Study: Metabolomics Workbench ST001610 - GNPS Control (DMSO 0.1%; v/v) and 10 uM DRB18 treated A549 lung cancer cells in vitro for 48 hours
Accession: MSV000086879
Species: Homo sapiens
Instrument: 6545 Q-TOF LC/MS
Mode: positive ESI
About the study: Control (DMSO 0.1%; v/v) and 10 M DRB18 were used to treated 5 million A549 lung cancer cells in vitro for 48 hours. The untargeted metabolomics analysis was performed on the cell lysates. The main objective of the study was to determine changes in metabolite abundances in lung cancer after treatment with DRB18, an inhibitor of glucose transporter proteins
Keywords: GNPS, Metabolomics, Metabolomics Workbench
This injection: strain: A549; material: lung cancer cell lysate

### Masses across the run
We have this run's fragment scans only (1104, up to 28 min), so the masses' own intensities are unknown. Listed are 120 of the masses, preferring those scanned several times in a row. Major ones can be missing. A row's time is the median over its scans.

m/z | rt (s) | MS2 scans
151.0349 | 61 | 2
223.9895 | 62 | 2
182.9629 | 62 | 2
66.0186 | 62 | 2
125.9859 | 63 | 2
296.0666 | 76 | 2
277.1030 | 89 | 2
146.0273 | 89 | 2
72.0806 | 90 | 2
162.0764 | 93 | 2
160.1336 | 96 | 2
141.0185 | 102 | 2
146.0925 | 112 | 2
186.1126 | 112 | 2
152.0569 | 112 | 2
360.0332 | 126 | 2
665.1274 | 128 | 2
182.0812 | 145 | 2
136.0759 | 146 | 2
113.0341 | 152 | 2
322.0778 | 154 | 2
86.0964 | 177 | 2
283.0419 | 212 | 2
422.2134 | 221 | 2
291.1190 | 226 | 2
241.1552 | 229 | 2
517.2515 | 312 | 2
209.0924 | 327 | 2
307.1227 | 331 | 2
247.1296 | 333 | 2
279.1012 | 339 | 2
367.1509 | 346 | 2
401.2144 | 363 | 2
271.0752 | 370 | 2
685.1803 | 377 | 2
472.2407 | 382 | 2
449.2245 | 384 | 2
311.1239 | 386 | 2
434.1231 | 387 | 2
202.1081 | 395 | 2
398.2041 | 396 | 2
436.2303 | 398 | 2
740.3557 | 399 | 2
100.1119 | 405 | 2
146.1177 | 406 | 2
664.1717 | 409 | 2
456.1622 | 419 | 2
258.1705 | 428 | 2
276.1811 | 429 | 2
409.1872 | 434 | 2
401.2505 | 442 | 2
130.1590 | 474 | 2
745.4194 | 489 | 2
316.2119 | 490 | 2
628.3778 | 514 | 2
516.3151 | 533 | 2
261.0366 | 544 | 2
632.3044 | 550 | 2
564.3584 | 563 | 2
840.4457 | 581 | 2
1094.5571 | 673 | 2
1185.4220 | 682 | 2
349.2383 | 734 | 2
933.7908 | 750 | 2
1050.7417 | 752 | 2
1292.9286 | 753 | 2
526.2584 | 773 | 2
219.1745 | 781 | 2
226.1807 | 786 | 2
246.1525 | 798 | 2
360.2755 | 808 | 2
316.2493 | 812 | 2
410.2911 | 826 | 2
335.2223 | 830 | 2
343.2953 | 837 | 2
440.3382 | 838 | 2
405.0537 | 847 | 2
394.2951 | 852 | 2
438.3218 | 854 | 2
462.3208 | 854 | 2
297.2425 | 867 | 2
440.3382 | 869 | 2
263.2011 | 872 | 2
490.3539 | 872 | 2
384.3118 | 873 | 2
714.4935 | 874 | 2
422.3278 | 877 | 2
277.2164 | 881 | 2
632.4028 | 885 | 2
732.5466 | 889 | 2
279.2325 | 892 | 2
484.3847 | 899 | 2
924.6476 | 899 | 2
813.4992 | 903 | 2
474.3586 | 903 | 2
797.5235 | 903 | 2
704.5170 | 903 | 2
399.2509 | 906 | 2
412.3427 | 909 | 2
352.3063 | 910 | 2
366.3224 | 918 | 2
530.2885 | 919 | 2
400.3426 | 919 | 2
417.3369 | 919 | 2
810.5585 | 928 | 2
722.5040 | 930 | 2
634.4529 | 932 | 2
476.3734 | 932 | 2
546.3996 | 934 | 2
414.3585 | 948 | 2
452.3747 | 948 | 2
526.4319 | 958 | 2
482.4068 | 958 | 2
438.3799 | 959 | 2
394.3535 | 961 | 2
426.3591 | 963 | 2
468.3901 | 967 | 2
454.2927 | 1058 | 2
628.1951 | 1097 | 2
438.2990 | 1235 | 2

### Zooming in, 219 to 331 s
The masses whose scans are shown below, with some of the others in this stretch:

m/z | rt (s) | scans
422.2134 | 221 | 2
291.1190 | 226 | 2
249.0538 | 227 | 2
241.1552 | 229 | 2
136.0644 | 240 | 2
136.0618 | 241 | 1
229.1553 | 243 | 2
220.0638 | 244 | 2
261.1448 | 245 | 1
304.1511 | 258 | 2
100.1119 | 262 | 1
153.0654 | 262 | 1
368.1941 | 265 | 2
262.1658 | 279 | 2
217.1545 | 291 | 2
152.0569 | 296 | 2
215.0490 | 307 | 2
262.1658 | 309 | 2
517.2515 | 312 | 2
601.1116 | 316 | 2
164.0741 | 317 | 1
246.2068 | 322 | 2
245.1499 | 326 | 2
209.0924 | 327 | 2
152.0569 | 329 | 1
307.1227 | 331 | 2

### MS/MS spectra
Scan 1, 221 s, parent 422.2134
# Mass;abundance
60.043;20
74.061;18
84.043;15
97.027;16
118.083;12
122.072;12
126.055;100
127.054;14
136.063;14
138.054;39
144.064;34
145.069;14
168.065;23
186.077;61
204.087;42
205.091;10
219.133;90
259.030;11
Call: C17H32N3O9+; most likely C17H31N3O9 as [M+H]+. No structure assigned. (p = 0.91).
Annotated peaks: 60.043: C2H6NO+ | 74.061: C3H8NO+ | 97.027: C3H3N3O+• | 126.055: C6H8NO2+ | 127.054: C10H7+ | 136.063: C7H8N2O+• | 168.065: C8H10NO3+ | 186.077: C8H12NO4+ | 204.087: C8H14NO5+ | 219.133: C9H19N2O4+
Chance of each structure for C17H31N3O9 [M+H]+: CC(=O)NC1C(OC(C)C(N)C(=O)NC(C(=O)O)C(C)C)OC(CO)C(O)C1O (in silico) (0.17) | none of these (0.83)

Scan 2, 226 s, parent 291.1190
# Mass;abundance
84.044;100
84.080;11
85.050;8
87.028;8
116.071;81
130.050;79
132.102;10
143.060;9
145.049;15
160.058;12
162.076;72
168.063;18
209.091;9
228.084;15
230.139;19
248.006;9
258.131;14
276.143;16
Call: C11H19N2O7+; most likely C11H18N2O7 as [M+H]+. No structure assigned. (p = 0.94). Class: Carboxylic acids and derivatives.
Annotated peaks: 84.044: C4H6NO+ | 84.080: C5H10N+ | 116.071: C5H10NO2+ | 130.050: C5H8NO3+ | 132.102: C6H14NO2+ | 143.060: C9H7N2+ | 145.049: C6H9O4+ | 162.076: C6H12NO4+
Chance of each structure for C11H18N2O7 [M+H]+: COC(=O)CCC(NC(=O)CCC(N)C(=O)O)C(=O)O (in silico) (0.22) | none of these (0.78)

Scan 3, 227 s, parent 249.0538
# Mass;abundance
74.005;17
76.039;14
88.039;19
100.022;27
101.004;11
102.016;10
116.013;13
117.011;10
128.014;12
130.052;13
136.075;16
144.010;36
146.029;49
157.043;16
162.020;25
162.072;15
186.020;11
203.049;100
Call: Low-mass fragments fit 88.039 C3H6NO2+, 76.039 C2H6NO2+.

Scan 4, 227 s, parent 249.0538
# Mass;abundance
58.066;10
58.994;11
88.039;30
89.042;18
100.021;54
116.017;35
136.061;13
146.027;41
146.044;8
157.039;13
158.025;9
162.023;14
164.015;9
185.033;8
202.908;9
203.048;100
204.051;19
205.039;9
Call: C8H13N2O5S+; most likely C8H12N2O5S as [M+H]+. No structure assigned. (p = 0.93).
Annotated peaks: 58.066: C3H8N+ | 58.994: C2H3S+ | 88.039: C3H6NO2+ | 89.042: C4H9S+ | 100.021: C4H6NS+ | 116.017: C4H6NOS+ | 136.061: C4H10NO4+ | 146.027: C5H8NO2S+ | 146.044: C5H8NO4+ | 203.048: C7H11N2O3S+ (loss of CH2O2)
Chance of each structure for C8H12N2O5S [M+H]+: CC1(C(=O)O)NC(C(=O)NCC(=O)O)CS1 (in silico) (0.17) | O=C(O)CNC(=O)C1CSCC(C(=O)O)N1 (in silico) (0.03) | none of these (0.80)

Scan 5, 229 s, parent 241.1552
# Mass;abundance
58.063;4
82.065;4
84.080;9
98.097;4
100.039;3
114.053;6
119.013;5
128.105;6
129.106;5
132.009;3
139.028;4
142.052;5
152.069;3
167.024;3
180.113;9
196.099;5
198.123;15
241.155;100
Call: Best ion formula, uncertain: C12H21N2O3+. This scan alone may not settle the call.

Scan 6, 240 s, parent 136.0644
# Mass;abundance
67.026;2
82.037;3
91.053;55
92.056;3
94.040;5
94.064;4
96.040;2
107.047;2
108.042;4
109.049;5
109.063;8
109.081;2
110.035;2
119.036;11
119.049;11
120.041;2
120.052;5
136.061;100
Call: Low-mass fragments fit 94.064 C6H8N+.

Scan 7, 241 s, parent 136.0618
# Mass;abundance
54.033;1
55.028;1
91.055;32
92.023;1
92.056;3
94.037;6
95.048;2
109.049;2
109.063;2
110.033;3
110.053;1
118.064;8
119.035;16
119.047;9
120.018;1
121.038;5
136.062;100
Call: The ion is C5H6N5+.

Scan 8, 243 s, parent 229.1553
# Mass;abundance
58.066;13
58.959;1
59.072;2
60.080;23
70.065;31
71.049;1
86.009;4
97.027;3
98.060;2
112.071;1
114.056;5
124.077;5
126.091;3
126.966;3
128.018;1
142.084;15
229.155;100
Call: The ion is C11H21N2O3+. (p = 1.00).
Annotated peaks: 58.066: C3H8N+ | 60.080: C3H10N+ | 70.065: C4H8N+ | 97.027: C5H5O2+ | 98.060: C5H8NO+ | 114.056: C5H8NO2+ | 126.091: C7H12NO+ | 229.155: precursor

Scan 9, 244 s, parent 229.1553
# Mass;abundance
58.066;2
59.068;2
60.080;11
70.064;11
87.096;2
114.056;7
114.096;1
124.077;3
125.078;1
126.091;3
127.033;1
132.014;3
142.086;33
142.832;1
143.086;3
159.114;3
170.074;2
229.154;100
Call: The ion is C11H21N2O3+. This scan alone may not settle the call. (p = 0.98).
Annotated peaks: 58.066: C3H8N+ | 60.080: C3H10N+ | 114.056: C5H8NO2+ | 126.091: C7H12NO+ | 142.086: C7H12NO2+ (loss of C4H9NO) | 229.154: precursor

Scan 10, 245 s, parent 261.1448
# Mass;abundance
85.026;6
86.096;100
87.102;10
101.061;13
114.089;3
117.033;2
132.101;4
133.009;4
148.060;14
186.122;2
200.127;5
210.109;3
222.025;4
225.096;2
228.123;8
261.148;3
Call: C11H21N2O5+; most likely C11H20N2O5 as [M+H]+. No structure assigned. This scan alone may not settle the call. (p = 0.83).
Annotated peaks: 86.096: C5H12N+ | 148.060: C5H10NO4+ | 200.127: C10H18NO3+ (loss of CH3NO2)
Chance of each structure for C11H20N2O5 [M+H]+: Isoleucylglutamate, CCC(C)C(N)C(=O)NC(CCC(=O)O)C(=O)O (0.07) | Leu-Glu, CC(C)CC(N)C(=O)NC(CCC(=O)O)C(=O)O (0.04) | none of these (0.89)

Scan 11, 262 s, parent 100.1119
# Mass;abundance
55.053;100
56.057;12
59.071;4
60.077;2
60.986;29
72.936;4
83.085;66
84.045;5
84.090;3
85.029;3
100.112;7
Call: The ion is C6H14N+. This scan alone may not settle the call. (p = 0.90).
Annotated peaks: 55.053: C4H7+ (loss of C2H7N) | 83.085: C6H11+ (loss of NH3) | 100.112: precursor

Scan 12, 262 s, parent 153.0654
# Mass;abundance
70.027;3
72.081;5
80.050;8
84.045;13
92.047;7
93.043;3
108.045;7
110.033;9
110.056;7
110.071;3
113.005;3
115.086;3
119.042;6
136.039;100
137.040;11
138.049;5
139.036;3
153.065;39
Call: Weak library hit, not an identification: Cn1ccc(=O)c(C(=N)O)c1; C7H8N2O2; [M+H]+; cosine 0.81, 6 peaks. Tentative formulas, best first: C7H9N2O2+ 0.87. The first would be C7H8N2O2 as [M+H]+. Under C7H9N2O2+: fragments: 136.039 C7H6NO2+, 108.045 C6H6NO+, 84.045 C4H6NO+, 80.050 C5H6N+. Precursor loses NH3 to 136.039.

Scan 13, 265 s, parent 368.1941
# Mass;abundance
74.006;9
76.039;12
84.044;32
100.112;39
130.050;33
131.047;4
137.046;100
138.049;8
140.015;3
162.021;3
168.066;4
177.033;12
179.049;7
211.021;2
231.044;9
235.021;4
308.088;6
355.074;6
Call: Best ion formula, uncertain: C16H26N5O5+. This spectrum alone may not be enough to confirm it. (p = 0.58).
Annotated peaks: 76.039: C2H6NO2+ | 84.044: C4H6NO+ | 100.112: C6H14N+ | 130.050: C5H8NO3+ | 137.046: C5H5N4O+ | 179.049: C13H7O+

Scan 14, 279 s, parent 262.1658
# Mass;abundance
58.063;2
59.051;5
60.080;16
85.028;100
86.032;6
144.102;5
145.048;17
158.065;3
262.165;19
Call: Level 3: CAR 5:0;O | C12H23NO5 | [M+H]+. Only the carbons, unsaturation and extra oxygens of the chain are known.
Annotated peaks: 60.080: C3H10N+ | 85.028: C4H5O2+ | 144.102: C7H14NO2+ | 262.165: precursor

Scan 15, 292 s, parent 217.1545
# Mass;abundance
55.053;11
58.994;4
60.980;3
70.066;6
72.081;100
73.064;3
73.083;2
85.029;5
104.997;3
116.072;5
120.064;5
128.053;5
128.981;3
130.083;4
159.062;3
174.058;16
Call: C10H21N2O3+; most likely C10H20N2O3 as [M+H]+. No structure assigned. (p = 0.93). Class: Carboxylic acids and derivatives. This scan alone may not settle the call.
Annotated peaks: 55.053: C4H7+ | 72.081: C4H10N+ | 85.029: C4H5O2+
Chance of each structure for C10H20N2O3 [M+H]+: Valylvaline, CC(C)C(N)C(=O)NC(C(=O)O)C(C)C (0.16) | 2-(2-aminopentanoylamino)-3-methylbutanoic acid, CCCC(N)C(=O)NC(C(=O)O)C(C)C (0.03) | none of these (0.81)

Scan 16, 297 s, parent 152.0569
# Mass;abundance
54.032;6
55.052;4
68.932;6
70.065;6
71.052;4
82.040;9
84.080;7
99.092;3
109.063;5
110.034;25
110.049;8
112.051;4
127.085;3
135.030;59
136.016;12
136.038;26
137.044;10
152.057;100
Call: The ion is C5H6N5O+. This scan alone may not settle the call. (p = 0.98).
Annotated peaks: 82.040: C3H4N3+ (loss of C2H2N2O) | 112.051: C4H6N3O+ (loss of CN2) | 135.030: C5H3N4O+ (loss of NH3) | 136.038: C5H4N4O+• | 152.057: precursor

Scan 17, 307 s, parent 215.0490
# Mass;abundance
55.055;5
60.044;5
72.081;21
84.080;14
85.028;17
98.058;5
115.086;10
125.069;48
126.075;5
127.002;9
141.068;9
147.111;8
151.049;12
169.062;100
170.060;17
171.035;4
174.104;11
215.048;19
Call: Best ion formula, uncertain: C8H11N2O3S+. This scan alone may not settle the call.

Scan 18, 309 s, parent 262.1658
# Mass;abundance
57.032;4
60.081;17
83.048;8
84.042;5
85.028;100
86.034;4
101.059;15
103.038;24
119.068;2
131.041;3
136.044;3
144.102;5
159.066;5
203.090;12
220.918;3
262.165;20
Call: CAR 5:0;O, C12H23NO5, [M+H]+; acylcarnitine by its class-specific fragments. Only the carbons, unsaturation and extra oxygens of the chain are known.
Annotated peaks: 60.081: C3H10N+ | 85.028: C4H5O2+ | 101.059: C5H9O2+ | 103.038: C4H7O3+ | 144.102: C7H14NO2+ | 262.165: precursor

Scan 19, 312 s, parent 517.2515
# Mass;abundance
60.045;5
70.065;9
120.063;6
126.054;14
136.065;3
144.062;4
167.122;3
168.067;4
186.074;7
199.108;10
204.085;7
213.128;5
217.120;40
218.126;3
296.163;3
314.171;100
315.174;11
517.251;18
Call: C22H37N4O10+; most likely C22H36N4O10 as [M+H]+. No structure assigned. (p = 0.97). Class: Polypeptides.
Annotated peaks: 60.045: C2H6NO+ | 70.065: C4H8N+ | 126.054: C4H6N4O+• | 199.108: C9H15N2O3+ | 213.128: C15H17O+ | 217.120: C12H15N3O+• | 314.171: C14H24N3O5+ | 517.251: precursor
Chance of each structure for C22H36N4O10 [M+H]+: CC(=O)NC1C(OC(C)C(NC(=O)C2CCCN2C(=O)C2CCCN2)C(=O)O)OC(CO)C(O)C1O (in silico) (0.22) | none of these (0.78)

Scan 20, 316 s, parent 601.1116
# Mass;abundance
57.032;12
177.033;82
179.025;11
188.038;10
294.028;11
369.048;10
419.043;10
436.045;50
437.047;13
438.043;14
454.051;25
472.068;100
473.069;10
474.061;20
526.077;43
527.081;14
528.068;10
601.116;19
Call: Precursor loses C2H5NO2 to 526.077, C5H7NO3 to 472.068.

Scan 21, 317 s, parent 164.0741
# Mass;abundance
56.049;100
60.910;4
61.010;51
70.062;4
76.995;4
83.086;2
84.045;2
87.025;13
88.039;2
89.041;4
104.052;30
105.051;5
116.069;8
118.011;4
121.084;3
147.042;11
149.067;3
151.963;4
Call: Best ion formula, uncertain: C6H14NO2S+. This spectrum alone may not be enough to confirm it. (p = 0.71).
Annotated peaks: 56.049: C3H6N+ | 61.010: C2H5S+ | 104.052: C4H10NS+ (loss of C2H4O2)

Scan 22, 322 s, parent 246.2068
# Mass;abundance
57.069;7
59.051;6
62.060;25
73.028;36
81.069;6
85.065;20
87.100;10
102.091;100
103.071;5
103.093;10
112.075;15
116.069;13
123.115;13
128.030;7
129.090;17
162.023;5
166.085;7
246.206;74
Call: Tentative formulas, best first: C13H28NO3+ 0.69. Under C13H28NO3+: fragment formulas: 129.090 C7H13O2+, 112.075 C6H10NO+, 102.091 C5H12NO+, 85.065 C5H9O+, 81.069 C6H9+, 73.028 C3H5O2+, 62.060 C2H8NO+, 57.069 C4H9+.

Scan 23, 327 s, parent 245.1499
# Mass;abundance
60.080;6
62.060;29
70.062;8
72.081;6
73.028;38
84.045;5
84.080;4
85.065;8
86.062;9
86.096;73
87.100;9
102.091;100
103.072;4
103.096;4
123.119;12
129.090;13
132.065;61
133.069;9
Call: C11H21N2O4+; most likely C11H20N2O4 as [M+H]+. No structure assigned. (p = 0.95).
Annotated peaks: 60.080: C3H10N+ | 62.060: C2H8NO+ | 72.081: C4H10N+ | 73.028: C3H5O2+ | 84.080: C5H10N+ | 85.065: C5H9O+ | 86.096: C5H12N+ | 102.091: C5H12NO+ | 129.090: C7H13O2+ | 132.065: C5H10NO3+
Chance of each structure for C11H20N2O4 [M+H]+: CC(C)CC(N)C(=O)N1CC(O)CC1C(=O)O (0.21) | isoleucyl-hydroxyproline, CCC(C)C(N)C(=O)N1CC(O)CC1C(=O)O (0.15) | none of these (0.64)

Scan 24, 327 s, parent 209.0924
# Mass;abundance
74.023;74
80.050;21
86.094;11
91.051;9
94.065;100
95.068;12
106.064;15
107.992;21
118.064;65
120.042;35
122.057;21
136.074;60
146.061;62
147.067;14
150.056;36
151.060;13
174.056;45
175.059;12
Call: C10H12N2O3, seen as [M+H]+; assigned to Kynurenine, Nc1ccccc1C(=O)CC(N)C(=O)O. This scan alone may not settle the call. (p = 0.93).
Annotated peaks: 74.023: C2H4NO2+ | 80.050: C5H6N+ | 94.065: C6H8N+ (piece *c1ccccc1N) | 106.064: C7H8N+ | 146.061: C9H8NO+ (loss of CH5NO2) | 147.067: C9H9NO+• | 150.056: C8H8NO2+ (loss of C2H5NO)
Chance of each structure for C10H12N2O3 [M+H]+: Kynurenine, Nc1ccccc1C(=O)CC(N)C(=O)O (0.93) | none of these (0.07)

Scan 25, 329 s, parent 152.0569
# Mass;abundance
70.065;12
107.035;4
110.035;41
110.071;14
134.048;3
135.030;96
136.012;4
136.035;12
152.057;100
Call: The ion is C5H6N5O+. (p = 1.00).
Annotated peaks: 107.035: C4H3N4+ (loss of CH3NO) | 110.035: C4H4N3O+ (loss of CH2N2) | 135.030: C5H3N4O+ (loss of NH3) | 152.057: precursor

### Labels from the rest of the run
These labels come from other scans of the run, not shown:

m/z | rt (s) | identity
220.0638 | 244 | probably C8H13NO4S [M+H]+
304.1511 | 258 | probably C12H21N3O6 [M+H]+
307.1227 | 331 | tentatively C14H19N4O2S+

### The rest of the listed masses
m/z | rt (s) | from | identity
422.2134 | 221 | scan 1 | probably C17H31N3O9 [M+H]+
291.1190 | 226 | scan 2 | probably C11H18N2O7 [M+H]+
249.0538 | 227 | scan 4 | probably C8H12N2O5S [M+H]+
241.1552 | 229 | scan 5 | tentatively C12H21N2O3+
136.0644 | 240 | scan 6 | unknown
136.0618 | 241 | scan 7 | probably C5H6N5+
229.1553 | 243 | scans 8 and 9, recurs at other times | C11H21N2O3+ (perhaps background, or a peak's tail)
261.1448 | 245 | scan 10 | probably C11H20N2O5 [M+H]+
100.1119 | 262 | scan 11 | probably C6H14N+
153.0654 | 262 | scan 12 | unknown
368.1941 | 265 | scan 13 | tentatively C16H26N5O5+
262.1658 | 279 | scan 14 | CAR 5:0;O, C12H23NO5 [M+H]+
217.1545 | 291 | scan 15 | probably C10H20N2O3 [M+H]+
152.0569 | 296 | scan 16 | probably C5H6N5O+
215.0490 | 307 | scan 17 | tentatively C8H11N2O3S+
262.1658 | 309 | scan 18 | CAR 5:0;O, C12H23NO5 [M+H]+
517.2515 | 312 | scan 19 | probably C22H36N4O10 [M+H]+
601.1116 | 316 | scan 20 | unknown
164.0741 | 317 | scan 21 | tentatively C6H14NO2S+
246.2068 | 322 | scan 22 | unknown
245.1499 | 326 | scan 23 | probably C11H20N2O4 [M+H]+
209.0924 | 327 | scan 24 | likely Kynurenine, C10H12N2O3 [M+H]+
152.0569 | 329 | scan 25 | C5H6N5O+